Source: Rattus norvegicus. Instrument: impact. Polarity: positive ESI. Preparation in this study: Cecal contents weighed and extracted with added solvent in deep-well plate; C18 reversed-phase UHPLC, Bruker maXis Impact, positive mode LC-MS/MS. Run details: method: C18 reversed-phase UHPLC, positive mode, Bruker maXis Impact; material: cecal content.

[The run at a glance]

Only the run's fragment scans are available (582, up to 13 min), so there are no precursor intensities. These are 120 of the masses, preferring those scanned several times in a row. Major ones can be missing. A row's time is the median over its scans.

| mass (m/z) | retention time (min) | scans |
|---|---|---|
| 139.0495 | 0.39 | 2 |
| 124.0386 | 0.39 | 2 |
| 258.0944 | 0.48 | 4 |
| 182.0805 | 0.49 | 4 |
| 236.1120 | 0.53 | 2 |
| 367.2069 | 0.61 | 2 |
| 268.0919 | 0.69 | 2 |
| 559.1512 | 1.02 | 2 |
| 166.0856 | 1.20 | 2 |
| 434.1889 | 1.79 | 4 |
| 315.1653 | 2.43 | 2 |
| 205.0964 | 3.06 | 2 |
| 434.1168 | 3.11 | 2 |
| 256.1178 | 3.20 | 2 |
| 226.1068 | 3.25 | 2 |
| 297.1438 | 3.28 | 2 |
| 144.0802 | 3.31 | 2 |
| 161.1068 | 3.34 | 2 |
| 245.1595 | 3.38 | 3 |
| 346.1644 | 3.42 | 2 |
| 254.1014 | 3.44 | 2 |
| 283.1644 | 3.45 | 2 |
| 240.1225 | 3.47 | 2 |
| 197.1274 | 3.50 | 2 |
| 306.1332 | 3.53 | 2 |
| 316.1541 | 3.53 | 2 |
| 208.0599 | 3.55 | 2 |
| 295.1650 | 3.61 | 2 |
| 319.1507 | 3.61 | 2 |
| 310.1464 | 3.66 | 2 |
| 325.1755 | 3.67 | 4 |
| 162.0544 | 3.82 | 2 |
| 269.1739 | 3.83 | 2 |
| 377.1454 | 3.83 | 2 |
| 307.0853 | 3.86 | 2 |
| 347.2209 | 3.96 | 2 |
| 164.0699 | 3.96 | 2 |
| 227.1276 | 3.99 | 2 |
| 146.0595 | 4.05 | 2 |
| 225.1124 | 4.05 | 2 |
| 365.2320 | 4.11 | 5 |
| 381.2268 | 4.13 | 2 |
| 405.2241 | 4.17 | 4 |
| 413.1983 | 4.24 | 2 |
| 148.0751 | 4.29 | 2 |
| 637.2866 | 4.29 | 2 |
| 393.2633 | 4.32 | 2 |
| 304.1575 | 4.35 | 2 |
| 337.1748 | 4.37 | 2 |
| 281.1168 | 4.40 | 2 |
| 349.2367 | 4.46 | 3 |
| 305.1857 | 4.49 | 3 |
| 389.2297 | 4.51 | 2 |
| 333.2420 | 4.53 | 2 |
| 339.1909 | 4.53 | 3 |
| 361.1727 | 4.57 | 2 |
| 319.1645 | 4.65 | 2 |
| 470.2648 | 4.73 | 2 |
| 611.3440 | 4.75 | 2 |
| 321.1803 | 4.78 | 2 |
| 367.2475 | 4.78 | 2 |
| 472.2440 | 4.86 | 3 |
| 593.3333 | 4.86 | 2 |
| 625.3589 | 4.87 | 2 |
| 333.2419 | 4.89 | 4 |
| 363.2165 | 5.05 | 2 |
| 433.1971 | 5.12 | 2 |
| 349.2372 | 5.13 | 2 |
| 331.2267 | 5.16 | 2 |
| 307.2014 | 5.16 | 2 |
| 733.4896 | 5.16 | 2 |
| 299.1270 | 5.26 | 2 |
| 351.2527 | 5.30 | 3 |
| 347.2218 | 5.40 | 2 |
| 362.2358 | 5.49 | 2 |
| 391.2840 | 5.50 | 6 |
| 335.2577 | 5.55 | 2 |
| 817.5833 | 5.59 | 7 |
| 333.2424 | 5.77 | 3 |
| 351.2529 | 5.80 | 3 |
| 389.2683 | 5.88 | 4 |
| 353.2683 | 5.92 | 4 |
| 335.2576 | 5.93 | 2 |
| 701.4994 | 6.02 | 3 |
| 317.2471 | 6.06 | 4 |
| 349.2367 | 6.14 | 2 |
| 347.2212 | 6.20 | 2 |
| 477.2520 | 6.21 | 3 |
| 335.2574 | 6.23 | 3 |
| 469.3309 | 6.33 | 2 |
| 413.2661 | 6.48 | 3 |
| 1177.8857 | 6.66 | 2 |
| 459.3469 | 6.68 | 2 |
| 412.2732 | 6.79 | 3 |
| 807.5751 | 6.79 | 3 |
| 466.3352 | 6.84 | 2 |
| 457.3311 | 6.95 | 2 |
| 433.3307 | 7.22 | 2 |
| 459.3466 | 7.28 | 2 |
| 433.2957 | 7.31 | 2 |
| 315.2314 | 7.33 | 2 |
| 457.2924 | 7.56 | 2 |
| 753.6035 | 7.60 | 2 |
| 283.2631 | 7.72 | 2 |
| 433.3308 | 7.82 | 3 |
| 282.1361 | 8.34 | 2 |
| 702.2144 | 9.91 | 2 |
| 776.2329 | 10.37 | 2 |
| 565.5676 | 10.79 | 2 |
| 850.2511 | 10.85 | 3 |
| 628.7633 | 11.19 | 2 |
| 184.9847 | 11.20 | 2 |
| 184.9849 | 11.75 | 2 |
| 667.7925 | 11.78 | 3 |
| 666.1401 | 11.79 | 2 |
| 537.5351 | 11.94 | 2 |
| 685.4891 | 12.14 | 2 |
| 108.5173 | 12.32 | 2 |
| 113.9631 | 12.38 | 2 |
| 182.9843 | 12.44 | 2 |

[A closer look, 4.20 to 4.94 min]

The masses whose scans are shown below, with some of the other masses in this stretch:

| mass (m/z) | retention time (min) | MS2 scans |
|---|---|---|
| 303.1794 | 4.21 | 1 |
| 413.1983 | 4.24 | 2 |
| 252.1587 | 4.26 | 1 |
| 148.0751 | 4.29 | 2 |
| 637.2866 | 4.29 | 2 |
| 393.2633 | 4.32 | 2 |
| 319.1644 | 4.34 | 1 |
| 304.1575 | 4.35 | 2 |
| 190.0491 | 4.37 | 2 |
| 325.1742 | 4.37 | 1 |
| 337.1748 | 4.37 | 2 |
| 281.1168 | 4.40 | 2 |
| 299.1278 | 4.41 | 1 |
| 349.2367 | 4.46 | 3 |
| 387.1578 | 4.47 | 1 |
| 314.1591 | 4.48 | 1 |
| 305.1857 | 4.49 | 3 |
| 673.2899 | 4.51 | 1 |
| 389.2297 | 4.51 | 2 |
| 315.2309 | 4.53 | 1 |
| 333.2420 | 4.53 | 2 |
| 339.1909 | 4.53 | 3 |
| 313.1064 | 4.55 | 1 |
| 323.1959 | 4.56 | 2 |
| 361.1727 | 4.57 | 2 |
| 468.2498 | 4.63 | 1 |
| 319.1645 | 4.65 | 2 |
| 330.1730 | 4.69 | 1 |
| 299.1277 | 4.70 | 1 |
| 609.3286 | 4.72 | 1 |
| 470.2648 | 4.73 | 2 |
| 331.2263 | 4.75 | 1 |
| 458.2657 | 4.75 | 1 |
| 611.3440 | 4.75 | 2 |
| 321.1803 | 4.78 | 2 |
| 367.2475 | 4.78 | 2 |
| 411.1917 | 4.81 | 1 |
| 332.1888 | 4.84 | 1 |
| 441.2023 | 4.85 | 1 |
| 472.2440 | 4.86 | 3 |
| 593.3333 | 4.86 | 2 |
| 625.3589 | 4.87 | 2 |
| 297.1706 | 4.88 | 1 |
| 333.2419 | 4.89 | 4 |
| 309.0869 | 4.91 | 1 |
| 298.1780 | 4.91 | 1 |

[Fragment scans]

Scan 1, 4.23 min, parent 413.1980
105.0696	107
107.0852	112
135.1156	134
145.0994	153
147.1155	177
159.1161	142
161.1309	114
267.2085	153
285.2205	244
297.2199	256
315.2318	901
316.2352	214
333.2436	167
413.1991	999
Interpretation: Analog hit: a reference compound | CC(CCCC(C)(O)COS(=O)(=O)O)C1CCC2C3C(O)CC4CC(O)CCC4(C)C3CC(O)C12C | [M+H-2H2O]+ | delta -84.0939 | -C6H12. That gives C21H33O6S+. The link is tentative.
Fragment ions: m/z 413.1991 C21H33O6S+ (precursor); m/z 315.2318 C21H31O2+ loss of H2O4S; m/z 267.2085 C20H27+; m/z 161.1309 C12H17+; m/z 159.1161 C12H15+; m/z 147.1155 C11H15+; m/z 135.1156 C10H15+; m/z 107.0852 C8H11+; m/z 105.0696 C8H9+

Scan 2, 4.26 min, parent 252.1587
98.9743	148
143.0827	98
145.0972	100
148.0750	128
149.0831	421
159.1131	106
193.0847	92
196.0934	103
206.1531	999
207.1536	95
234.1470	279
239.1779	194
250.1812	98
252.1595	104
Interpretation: Likely formula C14H21NO3 ([M+H]+, ion C14H22NO3+).
Fragment ions: m/z 252.1595 C14H22NO3+ (precursor); m/z 234.1470 C14H20NO2+ loss of H2O; m/z 206.1531 C13H20NO+ loss of CH2O2; m/z 193.0847 C11H13O3+ loss of C3H9N; m/z 149.0831 C9H11NO+•; m/z 148.0750 C9H10NO+ loss of C5H12O2

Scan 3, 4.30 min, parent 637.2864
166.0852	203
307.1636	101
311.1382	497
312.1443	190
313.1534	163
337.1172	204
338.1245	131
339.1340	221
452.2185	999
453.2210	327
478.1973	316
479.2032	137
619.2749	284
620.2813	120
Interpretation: Likely formula C33H40N4O9 ([M+H]+, ion C33H41N4O9+).
Possible structures for C33H40N4O9 [M+H]+ (probability): CC1=C(CCC(=O)O)C(=Cc2[nH]c(CC3NC(=O)C(C(O)CO)=C3C)c(C)c2CCC(=O)O)N=C1C=C1NC(=O)C(C)=C1CCO (in silico) 6%; Cc1c(C=O)[nH]c(Cc2[nH]c3c(c2C)C(=O)C(C(=O)O)C3c2[nH]c(CC3NC(=O)C(CO)C3C)c(C)c2CCC(=O)O)c1CCO (in silico) 4%; other 90%
Fragment ions: m/z 620.2813 C33H40N4O8+•; m/z 619.2749 C33H39N4O8+ loss of H2O; m/z 339.1340 C19H19N2O4+; m/z 338.1245 C19H18N2O4+•; m/z 337.1172 C19H17N2O4+; m/z 313.1534 C18H21N2O3+; m/z 311.1382 C18H19N2O3+; m/z 307.1636 C16H23N2O4+; m/z 166.0852 C9H12NO2+

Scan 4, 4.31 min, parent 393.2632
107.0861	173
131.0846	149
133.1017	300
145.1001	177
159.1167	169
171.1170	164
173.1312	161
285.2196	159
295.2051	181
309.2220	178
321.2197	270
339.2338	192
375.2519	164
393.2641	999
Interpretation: Ion formula probably C23H37O5+.
Possible structures for C23H36O5 [M+H]+ (probability): CC1=C2C(O)C(=O)C3(C)C(C)CC4OCC4(C)C3C(C)C(O)(CC1O)C2(C)C 7%; CC1=C2C(O)C(=O)C3(C)C(O)CC4OCC4(C)C3C(C)C(O)(CC1C)C2(C)C 6%; CC1=C2C(C)C(=O)C3(C)C(C)CC4OCC4(O)C3C(O)C(O)(CC1C)C2(C)C 3%; CC1=C2C(C)C(=O)C3(C)C(O)CC4OCC4(C)C3C(C)C(O)(CC1O)C2(C)C 3%; other 81%
Fragment ions: m/z 393.2641 C23H37O5+ (precursor); m/z 375.2519 C23H35O4+ loss of H2O; m/z 321.2197 C23H29O+; m/z 295.2051 C21H27O+; m/z 285.2196 C20H29O+ loss of C3H8O4; m/z 173.1312 C13H17+; m/z 171.1170 C13H15+; m/z 159.1167 C12H15+; m/z 145.1001 C11H13+; m/z 131.0846 C10H11+; m/z 107.0861 C8H11+

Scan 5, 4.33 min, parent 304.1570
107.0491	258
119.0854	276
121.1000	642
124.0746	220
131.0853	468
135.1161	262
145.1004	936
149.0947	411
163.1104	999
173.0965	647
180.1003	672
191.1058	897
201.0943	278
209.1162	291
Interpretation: Formula candidates: C14H26NO4S+ 0.61. The first would be C14H25NO4S as [M+H]+. Assuming C14H26NO4S+: peaks explained: 209.1162 C12H17O3+, 201.0943 C10H17O2S+, 191.1058 C12H15O2+, 180.1003 C10H14NO2+, 173.0965 C12H13O+, 163.1104 C11H15O+, 149.0947 C10H13O+, 145.1004 C11H13+, 135.1161 C10H15+, 131.0853 C10H11+, 124.0746 C7H10NO+, 121.1000 C9H13+, 119.0854 C9H11+, 107.0491 C7H7O+.

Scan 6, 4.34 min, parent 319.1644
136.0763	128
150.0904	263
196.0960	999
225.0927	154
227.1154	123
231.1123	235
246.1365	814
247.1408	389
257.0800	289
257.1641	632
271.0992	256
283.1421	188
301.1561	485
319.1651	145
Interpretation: Likely formula C17H22N2O4 ([M+H]+, ion C17H23N2O4+).
Fragment ions: m/z 319.1651 C17H23N2O4+ (precursor); m/z 283.1421 C17H19N2O2+ loss of 2 H2O; m/z 257.1641 C16H21N2O+ loss of CH2O3; m/z 246.1365 C14H18N2O2+•; m/z 231.1123 C13H15N2O2+ loss of C4H8O2; m/z 227.1154 C11H17NO4+•; m/z 196.0960 C10H14NO3+ loss of C7H9NO; m/z 150.0904 C9H12NO+ loss of C8H11NO3

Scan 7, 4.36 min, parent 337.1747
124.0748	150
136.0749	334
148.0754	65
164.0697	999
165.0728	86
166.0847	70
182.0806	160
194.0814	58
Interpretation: Ion formula probably C17H25N2O5+. This ion alone may not settle the call.
Fragment ions: m/z 194.0814 C10H12NO3+ loss of C7H13NO2; m/z 182.0806 C9H12NO3+ loss of C8H13NO2; m/z 166.0847 C9H12NO2+ loss of C8H13NO3; m/z 164.0697 C9H10NO2+ loss of C8H15NO3; m/z 148.0754 C9H10NO+ loss of C8H15NO4; m/z 136.0749 C8H10NO+; m/z 124.0748 C7H10NO+

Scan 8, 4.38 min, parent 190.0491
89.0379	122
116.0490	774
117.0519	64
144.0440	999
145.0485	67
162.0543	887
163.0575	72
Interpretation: C10H7NO3, seen as [M+H]+. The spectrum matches Kynurenic acid, O=C(O)c1cc(=O)c2ccccc2[nH]1 (MSI level 2). Class: Organoheterocyclic compounds > Quinolines and derivatives.
Fragment ions: m/z 162.0543 C9H8NO2+ loss of CO; m/z 144.0440 C9H6NO+ loss of CH2O2; m/z 116.0490 C8H6N+ loss of C2H2O3; m/z 89.0379 C7H5+ loss of C3H3NO3

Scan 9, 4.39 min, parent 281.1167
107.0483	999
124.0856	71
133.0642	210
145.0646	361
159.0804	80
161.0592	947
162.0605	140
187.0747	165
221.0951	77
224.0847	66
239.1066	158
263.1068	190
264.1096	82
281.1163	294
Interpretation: Ion formula C18H17O3+; adduct and structure open.
Fragment ions: m/z 281.1163 C18H17O3+ (precursor); m/z 263.1068 C18H15O2+ loss of H2O; m/z 239.1066 C16H15O2+ loss of C2H2O; m/z 221.0951 C16H13O+ loss of C2H4O2; m/z 187.0747 C12H11O2+ loss of C6H6O; m/z 161.0592 C10H9O2+ loss of C8H8O; m/z 159.0804 C11H11O+ loss of C7H6O2; m/z 145.0646 C10H9O+ loss of C8H8O2; m/z 133.0642 C9H9O+ loss of C9H8O2; m/z 107.0483 C7H7O+ loss of C11H10O2

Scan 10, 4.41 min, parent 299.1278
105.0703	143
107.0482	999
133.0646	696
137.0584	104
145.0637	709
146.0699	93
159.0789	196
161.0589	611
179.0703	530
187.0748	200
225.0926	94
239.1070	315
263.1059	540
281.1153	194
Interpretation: Ion formula C18H19O4+; adduct and structure open.
Fragment ions: m/z 281.1153 C18H17O3+ loss of H2O; m/z 263.1059 C18H15O2+ loss of 2 H2O; m/z 239.1070 C16H15O2+ loss of C2H4O2; m/z 187.0748 C12H11O2+ loss of C6H8O2; m/z 179.0703 C10H11O3+ loss of C8H8O; m/z 161.0589 C10H9O2+ loss of C8H10O2; m/z 159.0789 C11H11O+ loss of C7H8O3; m/z 145.0637 C10H9O+ loss of C8H10O3; m/z 137.0584 C8H9O2+ loss of C10H10O2; m/z 133.0646 C9H9O+ loss of C9H10O3; m/z 107.0482 C7H7O+ loss of C11H12O3; m/z 105.0703 C8H9+ loss of C10H10O4

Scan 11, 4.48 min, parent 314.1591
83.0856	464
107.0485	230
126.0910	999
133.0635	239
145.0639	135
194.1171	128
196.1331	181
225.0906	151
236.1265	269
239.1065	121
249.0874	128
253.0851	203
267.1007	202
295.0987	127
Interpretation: Ion formula probably C15H24NO6+.
Fragment ions: m/z 236.1265 C13H18NO3+ loss of C2H6O3; m/z 225.0906 C15H13O2+; m/z 196.1331 C11H18NO2+ loss of C4H6O4; m/z 194.1171 C11H16NO2+ loss of C4H8O4; m/z 145.0639 C10H9O+; m/z 133.0635 C9H9O+ loss of C6H15NO5; m/z 126.0910 C7H12NO+ loss of C8H12O5; m/z 107.0485 C7H7O+; m/z 83.0856 C6H11+

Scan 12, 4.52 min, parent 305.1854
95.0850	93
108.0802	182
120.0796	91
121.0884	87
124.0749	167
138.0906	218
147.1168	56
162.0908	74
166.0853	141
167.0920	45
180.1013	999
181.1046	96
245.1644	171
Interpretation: Ion formula C17H25N2O3+; adduct and structure open.
Fragment ions: m/z 245.1644 C15H21N2O+ loss of C2H4O2; m/z 180.1013 C10H14NO2+ loss of C7H11NO; m/z 166.0853 C9H12NO2+ loss of C8H13NO; m/z 162.0908 C10H12NO+ loss of C7H13NO2; m/z 147.1168 C11H15+ loss of C6H10N2O3; m/z 138.0906 C8H12NO+ loss of C9H13NO2; m/z 124.0749 C7H10NO+ loss of C10H15NO2; m/z 120.0796 C8H10N+ loss of C9H15NO3; m/z 108.0802 C7H10N+ loss of C10H15NO3; m/z 95.0850 C7H11+

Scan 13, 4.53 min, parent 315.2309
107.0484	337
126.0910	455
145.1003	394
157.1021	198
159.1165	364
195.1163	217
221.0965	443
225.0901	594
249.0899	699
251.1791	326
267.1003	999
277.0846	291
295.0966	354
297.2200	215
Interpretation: Ion formula probably C21H31O2+. Much of the strong signal is not assigned to this ion.

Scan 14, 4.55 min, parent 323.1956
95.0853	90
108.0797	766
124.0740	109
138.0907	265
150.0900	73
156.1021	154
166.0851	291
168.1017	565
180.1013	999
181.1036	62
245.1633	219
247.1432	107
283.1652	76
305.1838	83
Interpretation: Ion formula probably C17H27N2O4+.
Fragment ions: m/z 305.1838 C17H25N2O3+ loss of H2O; m/z 283.1652 C14H23N2O4+ loss of C3H4; m/z 247.1432 C14H19N2O2+ loss of C3H8O2; m/z 245.1633 C15H21N2O+ loss of C2H6O3; m/z 180.1013 C10H14NO2+ loss of C7H13NO2; m/z 168.1017 C9H14NO2+ loss of C8H13NO2; m/z 166.0851 C9H12NO2+ loss of C8H15NO2; m/z 156.1021 C8H14NO2+ loss of C9H13NO2; m/z 150.0900 C9H12NO+ loss of C8H15NO3; m/z 138.0907 C8H12NO+ loss of C9H15NO3; m/z 108.0797 C7H10N+; m/z 95.0853 C7H11+

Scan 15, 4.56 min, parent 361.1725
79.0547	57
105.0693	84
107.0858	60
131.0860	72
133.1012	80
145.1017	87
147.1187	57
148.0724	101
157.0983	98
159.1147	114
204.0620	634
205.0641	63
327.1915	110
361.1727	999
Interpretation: Low-mass fragments fit 133.1012 C10H13+, 131.0860 C10H11+, 107.0858 C8H11+, 105.0693 C8H9+, 79.0547 C6H7+.

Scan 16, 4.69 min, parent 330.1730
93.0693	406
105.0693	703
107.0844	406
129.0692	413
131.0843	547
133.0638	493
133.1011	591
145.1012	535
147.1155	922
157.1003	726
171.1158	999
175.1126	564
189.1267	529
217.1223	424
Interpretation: Ion formula C16H28NO4S+; adduct and structure open.
Fragment ions: m/z 217.1223 C14H17O2+; m/z 189.1267 C13H17O+; m/z 171.1158 C13H15+; m/z 157.1003 C12H13+; m/z 147.1155 C11H15+ loss of C5H13NO4S; m/z 145.1012 C11H13+; m/z 133.1011 C10H13+ loss of C6H15NO4S; m/z 133.0638 C9H9O+; m/z 131.0843 C10H11+; m/z 129.0692 C10H9+; m/z 107.0844 C8H11+; m/z 105.0693 C8H9+; m/z 93.0693 C7H9+

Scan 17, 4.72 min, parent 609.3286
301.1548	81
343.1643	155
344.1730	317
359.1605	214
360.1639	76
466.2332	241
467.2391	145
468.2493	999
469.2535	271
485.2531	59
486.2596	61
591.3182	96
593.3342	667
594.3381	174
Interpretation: Likely formula C33H44N4O7 ([M+H]+, ion C33H45N4O7+). Likely class: Tetrapyrroles and derivatives.
Possible structures for C33H44N4O7 [M+H]+ (probability): C=CC1=C(C)C(Cc2[nH]c(Cc3[nH]c(CC4NC(=O)C(C)C4CCO)c(C)c3CCC(=O)O)c(CCC(=O)O)c2C)NC1=O 15%; C=CC1=C(C)C(C(O)C2NC(=Cc3[nH]c(CC4NC(=O)C(C)C4CC)c(C)c3CCC(=O)O)C(CCC(=O)O)=C2C)NC1=O (in silico) 3%; other 82%
Fragment ions: m/z 591.3182 C33H43N4O6+ loss of H2O; m/z 485.2531 C28H37O7+ loss of C5H8N4; m/z 467.2391 C28H35O6+ loss of C5H10N4O; m/z 344.1730 C22H22N3O+; m/z 343.1643 C19H23N2O4+; m/z 301.1548 C17H21N2O3+

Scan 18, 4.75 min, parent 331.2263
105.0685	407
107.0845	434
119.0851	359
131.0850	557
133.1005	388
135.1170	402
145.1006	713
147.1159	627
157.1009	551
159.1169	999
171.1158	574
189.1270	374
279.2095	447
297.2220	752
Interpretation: Ion formula C21H31O3+; adduct and structure open.
Possible structures (probability): CC12CCC(O)CC1=CCC1C2CCC2(C)C1CCC21OCC1=O as [M+H]+ 8%; 16,17-Epoxypregnenolone, CC(=O)C12OC1CC1C3CC=C4CC(O)CCC4(C)C3CCC12C as [M+H]+ 5%; CC(=O)C1(OO)CCC2C3CC=C4CC(O)CCC4(C)C3CCC21C as [M+H-H2O]+ 4%; other 83%
Fragment ions: m/z 189.1270 C13H17O+ loss of C8H14O2; m/z 171.1158 C13H15+ loss of C8H16O3; m/z 159.1169 C12H15+ loss of C9H16O3; m/z 157.1009 C12H13+ loss of C9H18O3; m/z 147.1159 C11H15+ loss of C10H16O3; m/z 145.1006 C11H13+ loss of C10H18O3; m/z 135.1170 C10H15+ loss of C11H16O3; m/z 133.1005 C10H13+ loss of C11H18O3; m/z 131.0850 C10H11+; m/z 119.0851 C9H11+; m/z 107.0845 C8H11+; m/z 105.0685 C8H9+

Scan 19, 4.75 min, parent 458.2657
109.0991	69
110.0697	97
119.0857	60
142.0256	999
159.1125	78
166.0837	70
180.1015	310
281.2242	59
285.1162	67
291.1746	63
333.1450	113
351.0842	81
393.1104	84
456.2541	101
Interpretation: Low-mass fragments fit 119.0857 C9H11+.

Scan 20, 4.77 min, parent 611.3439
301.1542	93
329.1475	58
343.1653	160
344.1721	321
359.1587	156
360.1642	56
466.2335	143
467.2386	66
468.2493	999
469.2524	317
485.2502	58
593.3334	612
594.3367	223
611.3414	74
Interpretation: Likely formula C33H46N4O7 ([M+H]+, ion C33H47N4O7+). Likely class: Tetrapyrroles and derivatives.
Possible structures for C33H46N4O7 [M+H]+ (probability): CCC1C(C=C2NC(Cc3[nH]c(CC4NC(=O)C(C(C)O)=C4C)c(C)c3CCC(=O)O)=C(CCC(=O)O)C2C)NC(=O)C1C 6%; CC=C1C(O)NC(Cc2[nH]c(C=c3[nH]c(=C(O)C4NC(=O)C(C)C4CC)c(C)c3CCC(=O)O)c(CCC(=O)O)c2C)C1C 6%; other 88%
Fragment ions: m/z 611.3414 C33H47N4O7+ (precursor); m/z 593.3334 C33H45N4O6+ loss of H2O; m/z 485.2502 C28H37O7+ loss of C5H10N4; m/z 359.1587 C19H23N2O5+; m/z 343.1653 C19H23N2O4+; m/z 329.1475 C18H21N2O4+; m/z 301.1542 C17H21N2O3+

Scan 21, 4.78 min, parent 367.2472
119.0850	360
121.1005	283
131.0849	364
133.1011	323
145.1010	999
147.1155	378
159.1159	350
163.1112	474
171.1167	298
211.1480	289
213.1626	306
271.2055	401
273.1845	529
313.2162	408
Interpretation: Likely formula C21H34O5 ([M+H]+, ion C21H35O5+). Likely class: Steroids and steroid derivatives.
Possible structures for C21H34O5 [M+H]+ (probability): CC12CCC(O)CC1CCC1C2C(O)CC2(C)C1CCC2(O)C(=O)CO 28%; CC(=O)C1C(O)CC2C3CC(O)C4(O)CC(O)CCC4(C)C3CCC21C 4%; CC(=O)C1(O)C(O)CC2C3CC(O)C4CC(O)CCC4(C)C3CCC21C (in silico) 3%; other 65%
Fragment ions: m/z 313.2162 C21H29O2+ loss of 3 H2O; m/z 273.1845 C18H25O2+; m/z 271.2055 C19H27O+; m/z 171.1167 C13H15+; m/z 163.1112 C11H15O+; m/z 159.1159 C12H15+; m/z 147.1155 C11H15+; m/z 145.1010 C11H13+; m/z 133.1011 C10H13+; m/z 131.0849 C10H11+; m/z 121.1005 C9H13+; m/z 119.0850 C9H11+

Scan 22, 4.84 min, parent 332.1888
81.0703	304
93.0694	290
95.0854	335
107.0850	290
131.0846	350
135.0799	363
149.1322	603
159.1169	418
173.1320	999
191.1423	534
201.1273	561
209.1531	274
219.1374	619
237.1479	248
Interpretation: Ion formula C16H30NO4S+; adduct and structure open.
Fragment ions: m/z 237.1479 C14H21O3+; m/z 219.1374 C14H19O2+; m/z 209.1531 C13H21O2+ loss of C3H9NO2S; m/z 201.1273 C14H17O+; m/z 191.1423 C13H19O+; m/z 173.1320 C13H17+; m/z 159.1169 C12H15+; m/z 149.1322 C11H17+ loss of C5H13NO4S; m/z 135.0799 C9H11O+; m/z 131.0846 C10H11+; m/z 107.0850 C8H11+; m/z 95.0854 C7H11+; m/z 93.0694 C7H9+; m/z 81.0703 C6H9+

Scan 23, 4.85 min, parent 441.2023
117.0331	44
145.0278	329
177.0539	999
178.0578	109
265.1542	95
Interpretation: Putatively Diferuloyl putrescine (C24H28N2O6, [M+H]+): COc1cc(C=CC(=O)NCCCCNC(=O)C=Cc2ccc(O)c(OC)c2)ccc1O Isomers are not excluded. Class: Benzenoids > Phenols.
Fragment ions: m/z 265.1542 C14H21N2O3+ (*NCCCCNC(=O)C=Cc1ccc(O)c(OC)c1); m/z 177.0539 C10H9O3+ feruloyl acylium; m/z 145.0278 C9H5O2+; m/z 117.0331 C8H5O+

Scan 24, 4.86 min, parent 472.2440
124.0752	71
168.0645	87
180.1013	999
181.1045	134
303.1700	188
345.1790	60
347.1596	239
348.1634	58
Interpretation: Formula candidates: C25H34N3O6+ 0.19.

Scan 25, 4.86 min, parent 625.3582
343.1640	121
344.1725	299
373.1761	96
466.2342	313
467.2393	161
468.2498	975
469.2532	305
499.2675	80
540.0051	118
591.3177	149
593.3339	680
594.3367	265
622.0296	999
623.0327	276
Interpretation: Likely formula C34H48N4O7 ([M+H]+, ion C34H49N4O7+). Likely class: Tetrapyrroles and derivatives.
Fragment ions: m/z 593.3339 C33H45N4O6+ loss of CH4O; m/z 591.3177 C33H43N4O6+; m/z 499.2675 C29H39O7+ loss of C5H10N4; m/z 467.2393 C28H35O6+ loss of C6H14N4O; m/z 344.1725 C22H22N3O+; m/z 343.1640 C19H23N2O4+

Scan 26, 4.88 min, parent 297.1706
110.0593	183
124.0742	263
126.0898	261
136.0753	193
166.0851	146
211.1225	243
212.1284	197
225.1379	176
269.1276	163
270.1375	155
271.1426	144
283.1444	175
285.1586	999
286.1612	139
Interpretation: No confident match or formula.

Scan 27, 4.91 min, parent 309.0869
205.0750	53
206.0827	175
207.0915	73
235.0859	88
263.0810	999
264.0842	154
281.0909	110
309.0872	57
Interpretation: [M+H]+ of C17H12N2O4, probably Flazin, O=C(O)c1cc2c([nH]c3ccccc32)c(-c2ccc(CO)o2)n1. Likely class: Harmala alkaloids.
Possible structures for C17H12N2O4 [M+H]+ (probability): Flazin, O=C(O)c1cc2c([nH]c3ccccc32)c(-c2ccc(CO)o2)n1 81%; other 19%
Fragment ions: m/z 309.0872 C17H13N2O4+ (precursor); m/z 281.0909 C16H13N2O3+ loss of CO; m/z 263.0810 C16H11N2O2+ loss of CH2O2; m/z 235.0859 C15H11N2O+ loss of C2H2O3; m/z 207.0915 C14H11N2+ loss of C3H2O4; m/z 206.0827 C14H10N2+•; m/z 205.0750 C14H9N2+ loss of C3H4O4

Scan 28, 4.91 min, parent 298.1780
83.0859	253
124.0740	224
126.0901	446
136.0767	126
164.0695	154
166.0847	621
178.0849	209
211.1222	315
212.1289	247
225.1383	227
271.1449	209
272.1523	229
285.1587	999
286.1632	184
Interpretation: Low-mass fragments fit 83.0859 C6H11+.

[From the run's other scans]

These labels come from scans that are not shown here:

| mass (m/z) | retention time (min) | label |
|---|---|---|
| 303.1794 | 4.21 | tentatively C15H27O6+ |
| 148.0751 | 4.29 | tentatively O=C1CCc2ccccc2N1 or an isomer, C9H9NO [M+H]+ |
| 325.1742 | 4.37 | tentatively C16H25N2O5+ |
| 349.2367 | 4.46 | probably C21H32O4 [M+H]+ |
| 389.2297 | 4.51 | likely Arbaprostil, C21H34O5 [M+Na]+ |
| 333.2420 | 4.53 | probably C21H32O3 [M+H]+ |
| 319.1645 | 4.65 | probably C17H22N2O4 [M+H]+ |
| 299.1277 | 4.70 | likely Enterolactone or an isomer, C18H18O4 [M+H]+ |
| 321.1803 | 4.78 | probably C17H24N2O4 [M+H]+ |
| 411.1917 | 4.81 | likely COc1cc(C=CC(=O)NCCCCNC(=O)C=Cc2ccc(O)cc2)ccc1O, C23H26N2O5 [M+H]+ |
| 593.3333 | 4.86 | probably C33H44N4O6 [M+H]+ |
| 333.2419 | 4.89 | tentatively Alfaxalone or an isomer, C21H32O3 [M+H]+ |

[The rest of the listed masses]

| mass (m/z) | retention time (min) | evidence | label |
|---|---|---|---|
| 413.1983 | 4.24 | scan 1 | C21H33O6S+ |
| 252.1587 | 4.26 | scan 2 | probably C14H21NO3 [M+H]+ |
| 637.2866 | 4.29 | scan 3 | probably C33H40N4O9 [M+H]+ |
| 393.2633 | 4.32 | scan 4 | tentatively C23H37O5+ |
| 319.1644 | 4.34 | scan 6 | probably C17H22N2O4 [M+H]+ |
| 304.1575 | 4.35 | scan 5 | unknown |
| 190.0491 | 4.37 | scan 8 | putatively Kynurenic acid, C10H7NO3 [M+H]+ |
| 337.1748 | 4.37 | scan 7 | tentatively C17H25N2O5+ |
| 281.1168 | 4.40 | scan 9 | C18H17O3+ |
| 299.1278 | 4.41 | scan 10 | C18H19O4+ |
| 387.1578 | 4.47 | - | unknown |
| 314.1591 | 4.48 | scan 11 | tentatively C15H24NO6+ |
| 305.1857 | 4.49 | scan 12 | C17H25N2O3+ |
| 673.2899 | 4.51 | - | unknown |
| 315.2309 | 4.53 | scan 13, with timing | probably [M+H-H2O]+ of the molecule that gives 333.2420 (C21H32O3) |
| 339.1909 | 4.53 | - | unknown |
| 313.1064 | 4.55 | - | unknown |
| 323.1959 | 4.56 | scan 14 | tentatively C17H27N2O4+ |
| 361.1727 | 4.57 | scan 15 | unknown |
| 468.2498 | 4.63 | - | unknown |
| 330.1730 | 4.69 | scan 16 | C16H28NO4S+ |
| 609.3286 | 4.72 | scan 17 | probably C33H44N4O7 [M+H]+ |
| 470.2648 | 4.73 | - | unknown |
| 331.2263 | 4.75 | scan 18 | C21H31O3+ |
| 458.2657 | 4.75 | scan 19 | unknown |
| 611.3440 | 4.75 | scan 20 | probably C33H46N4O7 [M+H]+ |
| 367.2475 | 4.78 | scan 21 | probably C21H34O5 [M+H]+ |
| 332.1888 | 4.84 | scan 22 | C16H30NO4S+ |
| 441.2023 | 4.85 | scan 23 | putatively Diferuloyl putrescine, C24H28N2O6 [M+H]+ |
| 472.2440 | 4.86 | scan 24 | unknown |
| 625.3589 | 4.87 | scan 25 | probably C34H48N4O7 [M+H]+ |
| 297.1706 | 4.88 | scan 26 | unknown |
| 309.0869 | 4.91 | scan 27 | likely Flazin, C17H12N2O4 [M+H]+ |
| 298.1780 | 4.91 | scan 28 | unknown |

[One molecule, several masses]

- At 4.53 min, 2 masses probably come from one molecule, C21H32O3: 333.2420 [M+H]+ and 315.2309 [M+H-H2O]+.